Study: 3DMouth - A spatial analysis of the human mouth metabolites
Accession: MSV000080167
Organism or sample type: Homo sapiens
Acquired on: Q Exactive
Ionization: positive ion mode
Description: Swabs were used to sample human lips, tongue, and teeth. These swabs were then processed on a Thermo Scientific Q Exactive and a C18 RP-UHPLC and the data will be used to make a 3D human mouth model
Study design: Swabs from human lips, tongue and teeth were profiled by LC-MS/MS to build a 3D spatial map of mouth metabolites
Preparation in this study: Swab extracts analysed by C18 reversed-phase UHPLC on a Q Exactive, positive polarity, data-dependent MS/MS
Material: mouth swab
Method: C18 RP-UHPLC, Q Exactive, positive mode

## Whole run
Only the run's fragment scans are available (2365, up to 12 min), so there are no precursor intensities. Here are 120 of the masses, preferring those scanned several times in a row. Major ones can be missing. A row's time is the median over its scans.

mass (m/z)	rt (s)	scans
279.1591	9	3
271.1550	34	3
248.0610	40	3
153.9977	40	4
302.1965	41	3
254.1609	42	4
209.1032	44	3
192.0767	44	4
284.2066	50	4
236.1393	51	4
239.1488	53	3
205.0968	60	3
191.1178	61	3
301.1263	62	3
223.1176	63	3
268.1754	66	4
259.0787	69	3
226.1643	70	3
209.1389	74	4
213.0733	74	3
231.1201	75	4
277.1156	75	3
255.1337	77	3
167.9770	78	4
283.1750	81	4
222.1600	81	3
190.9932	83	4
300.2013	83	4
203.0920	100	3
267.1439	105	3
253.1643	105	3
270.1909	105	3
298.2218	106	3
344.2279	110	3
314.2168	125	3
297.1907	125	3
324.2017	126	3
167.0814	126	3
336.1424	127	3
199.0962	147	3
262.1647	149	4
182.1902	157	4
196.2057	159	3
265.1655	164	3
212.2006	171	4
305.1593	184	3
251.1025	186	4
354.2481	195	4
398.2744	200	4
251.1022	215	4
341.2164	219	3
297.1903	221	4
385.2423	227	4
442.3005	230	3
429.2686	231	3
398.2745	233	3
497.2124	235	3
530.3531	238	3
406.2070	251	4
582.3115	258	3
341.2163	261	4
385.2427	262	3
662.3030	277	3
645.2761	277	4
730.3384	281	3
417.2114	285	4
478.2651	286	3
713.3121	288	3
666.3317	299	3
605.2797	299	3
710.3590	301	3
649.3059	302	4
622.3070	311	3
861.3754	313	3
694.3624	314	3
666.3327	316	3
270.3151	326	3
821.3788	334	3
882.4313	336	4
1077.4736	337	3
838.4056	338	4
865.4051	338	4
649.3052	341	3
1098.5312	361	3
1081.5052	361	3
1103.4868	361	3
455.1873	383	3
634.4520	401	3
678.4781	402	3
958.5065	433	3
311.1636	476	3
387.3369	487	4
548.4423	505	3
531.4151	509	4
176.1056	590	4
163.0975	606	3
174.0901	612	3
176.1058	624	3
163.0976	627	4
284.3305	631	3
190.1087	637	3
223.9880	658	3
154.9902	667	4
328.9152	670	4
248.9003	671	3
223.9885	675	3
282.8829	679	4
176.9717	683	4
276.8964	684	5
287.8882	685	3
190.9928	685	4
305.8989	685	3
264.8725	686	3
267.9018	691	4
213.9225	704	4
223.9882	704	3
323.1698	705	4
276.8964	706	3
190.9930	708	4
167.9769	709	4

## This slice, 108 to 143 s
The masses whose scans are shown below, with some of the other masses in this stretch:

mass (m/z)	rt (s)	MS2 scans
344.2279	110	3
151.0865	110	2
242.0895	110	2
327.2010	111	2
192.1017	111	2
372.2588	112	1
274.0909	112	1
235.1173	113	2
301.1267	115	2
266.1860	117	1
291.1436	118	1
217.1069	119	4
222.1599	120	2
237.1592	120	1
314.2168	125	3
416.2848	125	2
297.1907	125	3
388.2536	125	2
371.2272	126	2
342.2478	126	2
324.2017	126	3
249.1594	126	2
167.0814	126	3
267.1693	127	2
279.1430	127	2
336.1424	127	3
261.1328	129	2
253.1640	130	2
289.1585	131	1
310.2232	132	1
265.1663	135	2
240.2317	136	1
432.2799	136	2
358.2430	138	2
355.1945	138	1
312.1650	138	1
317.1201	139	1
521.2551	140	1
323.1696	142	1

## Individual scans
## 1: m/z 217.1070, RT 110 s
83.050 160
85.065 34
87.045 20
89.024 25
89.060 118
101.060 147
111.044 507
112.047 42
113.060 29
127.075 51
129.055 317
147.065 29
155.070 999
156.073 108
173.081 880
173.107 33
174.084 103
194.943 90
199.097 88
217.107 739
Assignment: Composition C10H17O5+; not identified further. Estimated probability 0.99.

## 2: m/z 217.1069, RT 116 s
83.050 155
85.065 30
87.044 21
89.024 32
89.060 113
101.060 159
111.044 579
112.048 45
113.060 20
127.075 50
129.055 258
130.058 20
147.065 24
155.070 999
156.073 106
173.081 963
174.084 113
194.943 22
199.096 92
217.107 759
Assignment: Assigned product ions: 173.081 C8H13O4+, 111.044 C6H7O2+. Composition C10H17O5+; not identified further. Estimated probability 0.99.

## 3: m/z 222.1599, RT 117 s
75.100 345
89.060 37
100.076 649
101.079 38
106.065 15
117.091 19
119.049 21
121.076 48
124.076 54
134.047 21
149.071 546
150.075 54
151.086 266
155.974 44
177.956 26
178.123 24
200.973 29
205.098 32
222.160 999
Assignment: Ion C12H20N3O+, likely [M+H]+ of C12H19N3O; structure open. Estimated probability 0.99.
Ranked candidates for C12H19N3O [M+H]+:
3-(3-amino-4-methylphenyl)-1,1-diethylurea, CCN(CC)C(=O)Nc1ccc(C)c(N)c1, p=12%
3-(3-amino-2-methylphenyl)-1,1-diethylurea, CCN(CC)C(=O)Nc1cccc(N)c1C, p=11%
3-(5-amino-2-methylphenyl)-1,1-diethylurea, CCN(CC)C(=O)Nc1cc(N)ccc1C, p=8%
not listed, p=69%

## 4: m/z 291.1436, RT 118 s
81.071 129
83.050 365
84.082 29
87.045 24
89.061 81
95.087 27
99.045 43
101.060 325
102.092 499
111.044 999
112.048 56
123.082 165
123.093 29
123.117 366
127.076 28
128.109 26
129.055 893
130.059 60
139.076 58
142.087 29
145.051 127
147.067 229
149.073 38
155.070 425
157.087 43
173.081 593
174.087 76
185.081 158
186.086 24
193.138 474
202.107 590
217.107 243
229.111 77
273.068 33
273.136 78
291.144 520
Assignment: Composition C13H23O7+; not identified further. Estimated probability 1.00.
Ranked candidates:
O=C(CCCCC(=O)OCC1CO1)OCCOCCO as [M+H]+ (in silico), p=6%
O=C(CCCCC(=O)OCC(O)CO)OCCOCCO as [M+H-H2O]+, p=5%
not listed, p=89%

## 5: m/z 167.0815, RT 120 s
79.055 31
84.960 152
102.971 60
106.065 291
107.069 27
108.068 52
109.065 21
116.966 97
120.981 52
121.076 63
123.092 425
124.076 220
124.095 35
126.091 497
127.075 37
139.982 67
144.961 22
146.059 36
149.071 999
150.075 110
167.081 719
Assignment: Ion C8H11N2O2+, likely [M+H]+ of C8H10N2O2; structure open. Estimated probability 0.96.

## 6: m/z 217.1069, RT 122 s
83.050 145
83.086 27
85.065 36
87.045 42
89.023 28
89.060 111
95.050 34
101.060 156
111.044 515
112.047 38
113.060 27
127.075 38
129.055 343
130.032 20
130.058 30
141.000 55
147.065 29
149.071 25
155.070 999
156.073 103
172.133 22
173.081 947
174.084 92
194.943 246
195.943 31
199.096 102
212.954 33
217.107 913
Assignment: Composition C10H17O5+; not identified further. Estimated probability 0.99.

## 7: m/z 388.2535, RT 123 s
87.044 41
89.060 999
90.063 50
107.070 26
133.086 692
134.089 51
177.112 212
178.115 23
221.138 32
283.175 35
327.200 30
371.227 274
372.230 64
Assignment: Octaethylene glycol, OCCOCCOCCOCCOCCOCCOCCOCCO; C16H34O9, [M+NH4]+. No standard was run. Estimated probability 0.90.
Ranked candidates for C16H34O9 [M+NH4]+:
Octaethylene glycol, OCCOCCOCCOCCOCCOCCOCCOCCO, p=90%
not listed, p=10%

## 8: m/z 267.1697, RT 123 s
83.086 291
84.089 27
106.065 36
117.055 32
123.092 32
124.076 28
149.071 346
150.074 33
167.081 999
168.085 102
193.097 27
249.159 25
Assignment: Fragment formulas: 167.081 C8H11N2O2+, 149.071 C8H9N2O+. Best ion formula, uncertain: C14H23N2O3+. Estimated probability 0.86.

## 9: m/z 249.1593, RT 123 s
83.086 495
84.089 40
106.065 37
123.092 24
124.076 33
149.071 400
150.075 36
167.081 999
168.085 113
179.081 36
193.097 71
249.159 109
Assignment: Fragments: 193.097 C10H13N2O2+, 167.081 C8H11N2O2+, 149.071 C8H9N2O+, 83.086 C6H11+. Ion C14H21N2O2+, likely [M+H]+ of C14H20N2O2; structure open. Estimated probability 0.93.

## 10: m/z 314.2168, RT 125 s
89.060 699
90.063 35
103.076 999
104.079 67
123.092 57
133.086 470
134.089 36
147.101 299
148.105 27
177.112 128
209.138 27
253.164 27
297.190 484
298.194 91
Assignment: Assigned ions: 297.190 C13H29O7+, 147.101 C7H15O3+, 103.076 C5H11O2+, 89.060 C4H9O2+. Ion C13H32NO7+, likely [M+NH4]+ of C13H28O7; structure open. Estimated probability 1.00.
Ranked candidates for C13H28O7 [M+NH4]+:
hexaethylene glycol monomethyl ether, COCCOCCOCCOCCOCCOCCO, p=50%
not listed, p=50%

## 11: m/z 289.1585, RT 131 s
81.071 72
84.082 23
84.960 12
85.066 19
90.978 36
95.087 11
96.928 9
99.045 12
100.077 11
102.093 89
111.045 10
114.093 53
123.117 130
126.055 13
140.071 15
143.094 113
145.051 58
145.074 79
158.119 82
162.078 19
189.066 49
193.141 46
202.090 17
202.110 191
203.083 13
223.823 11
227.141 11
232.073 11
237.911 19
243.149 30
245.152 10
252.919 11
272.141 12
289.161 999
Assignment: Small ions: 140.071 C7H10NO2+, 123.117 C9H15+, 111.045 C6H7O2+, 85.066 C5H9O+.

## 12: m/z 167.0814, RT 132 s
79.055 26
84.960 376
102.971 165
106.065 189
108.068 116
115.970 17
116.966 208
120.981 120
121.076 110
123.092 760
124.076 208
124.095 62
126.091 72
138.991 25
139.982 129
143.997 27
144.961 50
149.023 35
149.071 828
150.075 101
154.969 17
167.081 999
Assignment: Ion C8H11N2O2+, likely [M+H]+ of C8H10N2O2; structure open. Estimated probability 0.96.

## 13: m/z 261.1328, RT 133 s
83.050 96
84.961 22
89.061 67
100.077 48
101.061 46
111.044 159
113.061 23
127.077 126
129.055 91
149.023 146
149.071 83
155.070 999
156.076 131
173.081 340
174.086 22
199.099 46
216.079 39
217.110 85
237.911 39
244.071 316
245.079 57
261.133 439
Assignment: Composition C12H21O6+; not identified further. This ion alone may not settle the call. Estimated probability 0.97.

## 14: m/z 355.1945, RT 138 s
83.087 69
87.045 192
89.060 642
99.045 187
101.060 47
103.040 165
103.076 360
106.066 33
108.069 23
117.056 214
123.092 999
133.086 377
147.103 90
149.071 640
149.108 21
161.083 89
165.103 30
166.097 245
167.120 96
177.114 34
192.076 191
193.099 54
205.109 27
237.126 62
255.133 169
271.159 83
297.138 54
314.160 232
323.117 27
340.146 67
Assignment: Small ions: 123.092 C7H11N2+, 103.076 C5H11O2+, 99.045 C5H7O2+, 89.060 C4H9O2+. Possible markers: 89.060 (polyethylene glycol unit).

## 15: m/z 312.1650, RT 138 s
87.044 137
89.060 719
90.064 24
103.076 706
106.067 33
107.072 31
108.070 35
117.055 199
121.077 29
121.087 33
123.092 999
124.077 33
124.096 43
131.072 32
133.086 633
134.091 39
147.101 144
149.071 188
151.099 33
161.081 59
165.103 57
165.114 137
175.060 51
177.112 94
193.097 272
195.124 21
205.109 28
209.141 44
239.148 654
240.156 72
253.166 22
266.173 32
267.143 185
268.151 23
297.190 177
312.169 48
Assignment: Losses from the precursor: CH3NO to 267.143. Ion C12H26NO8+, likely [M+NH4]+ of C12H22O8; structure open. This ion alone may not settle the call. Estimated probability 0.71.

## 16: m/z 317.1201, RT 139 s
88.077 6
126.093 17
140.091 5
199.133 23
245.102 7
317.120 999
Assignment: Elutes with scan 15, and together they fit one molecule, C12H22O8, as [M+NH4]+ there and [M+Na]+ here. So this ion is probably C12H22NaO8+.
Ranked candidates for C12H22O8 [M+Na]+:
O=C(O)CCOCCOCCOCCOCCC(=O)O, p=30%
C=CC(=O)OCC(O)COCC(O)COCC(O)CO, p=5%
not listed, p=65%

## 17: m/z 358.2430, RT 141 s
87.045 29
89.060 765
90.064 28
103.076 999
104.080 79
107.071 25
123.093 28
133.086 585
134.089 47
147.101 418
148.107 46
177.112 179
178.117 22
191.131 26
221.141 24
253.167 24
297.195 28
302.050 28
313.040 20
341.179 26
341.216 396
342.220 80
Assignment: Losses from the precursor: NH3 to 341.216. Likely COCCOCCOCCOCCOCCOCCOCCO (C15H32O8, [M+NH4]+). Estimated probability 0.76. Likely class: Organooxygen compounds.
Ranked candidates for C15H32O8 [M+NH4]+:
COCCOCCOCCOCCOCCOCCOCCO, p=76%
not listed, p=24%

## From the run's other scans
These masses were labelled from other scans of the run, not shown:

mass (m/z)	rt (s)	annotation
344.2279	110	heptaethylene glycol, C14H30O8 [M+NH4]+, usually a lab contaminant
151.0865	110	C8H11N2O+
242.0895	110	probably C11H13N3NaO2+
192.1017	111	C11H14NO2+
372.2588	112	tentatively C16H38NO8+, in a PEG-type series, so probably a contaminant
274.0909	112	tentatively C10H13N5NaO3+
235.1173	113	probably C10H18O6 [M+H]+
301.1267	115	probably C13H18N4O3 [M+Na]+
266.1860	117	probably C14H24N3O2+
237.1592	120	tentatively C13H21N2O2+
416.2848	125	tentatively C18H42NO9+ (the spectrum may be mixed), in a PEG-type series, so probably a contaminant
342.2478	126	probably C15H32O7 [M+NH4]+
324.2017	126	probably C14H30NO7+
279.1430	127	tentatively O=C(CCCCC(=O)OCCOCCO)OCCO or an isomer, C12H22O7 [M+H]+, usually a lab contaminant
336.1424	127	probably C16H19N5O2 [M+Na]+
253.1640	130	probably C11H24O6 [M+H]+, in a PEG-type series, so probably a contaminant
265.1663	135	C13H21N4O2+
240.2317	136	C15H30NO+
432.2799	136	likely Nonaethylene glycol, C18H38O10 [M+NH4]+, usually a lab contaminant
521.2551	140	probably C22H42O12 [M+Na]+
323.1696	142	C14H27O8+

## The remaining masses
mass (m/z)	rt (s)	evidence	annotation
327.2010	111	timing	probably [M+H]+ of the molecule that gives 344.2279 (heptaethylene glycol), usually a lab contaminant
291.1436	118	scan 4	C13H23O7+
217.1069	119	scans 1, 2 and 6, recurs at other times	C10H17O5+ (perhaps background, or a peak's tail)
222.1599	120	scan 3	probably C12H19N3O [M+H]+
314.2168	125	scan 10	probably C13H28O7 [M+NH4]+, in a PEG-type series, so probably a contaminant
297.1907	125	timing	probably [M+H]+ of the molecule that gives 314.2168 (C13H28O7), in a PEG-type series, so probably a contaminant
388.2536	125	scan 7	Octaethylene glycol, C16H34O9 [M+NH4]+, usually a lab contaminant
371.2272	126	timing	probably [M+H]+ of the molecule that gives 388.2536 (Octaethylene glycol), usually a lab contaminant
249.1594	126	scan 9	probably C14H20N2O2 [M+H]+
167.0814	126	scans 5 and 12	probably C8H10N2O2 [M+H]+
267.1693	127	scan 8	tentatively C14H23N2O3+
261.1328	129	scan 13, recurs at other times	probably C12H21O6+ (perhaps background, or a peak's tail)
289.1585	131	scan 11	unlabelled
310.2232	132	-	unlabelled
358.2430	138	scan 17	likely COCCOCCOCCOCCOCCOCCOCCO, C15H32O8 [M+NH4]+, usually a lab contaminant
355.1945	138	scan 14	unlabelled
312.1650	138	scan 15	probably C12H22O8 [M+NH4]+
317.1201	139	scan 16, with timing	probably [M+Na]+ of the molecule that gives 312.1650 (C12H22O8)

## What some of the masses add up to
- At 110 s, 2 masses probably come from one molecule, heptaethylene glycol (C14H30O8), usually a lab contaminant: 344.2279 [M+NH4]+ and 327.2010 [M+H]+.
- At 125 s, 2 masses probably come from one molecule, C13H28O7, in a PEG-type series, so probably a contaminant: 314.2168 [M+NH4]+ and 297.1907 [M+H]+.
- At 125 s, 2 masses probably come from one molecule, Octaethylene glycol (C16H34O9), usually a lab contaminant: 388.2536 [M+NH4]+ and 371.2272 [M+H]+.
- At 138 s, 2 masses probably come from one molecule, C12H22O8: 312.1650 [M+NH4]+ and 317.1201 [M+Na]+.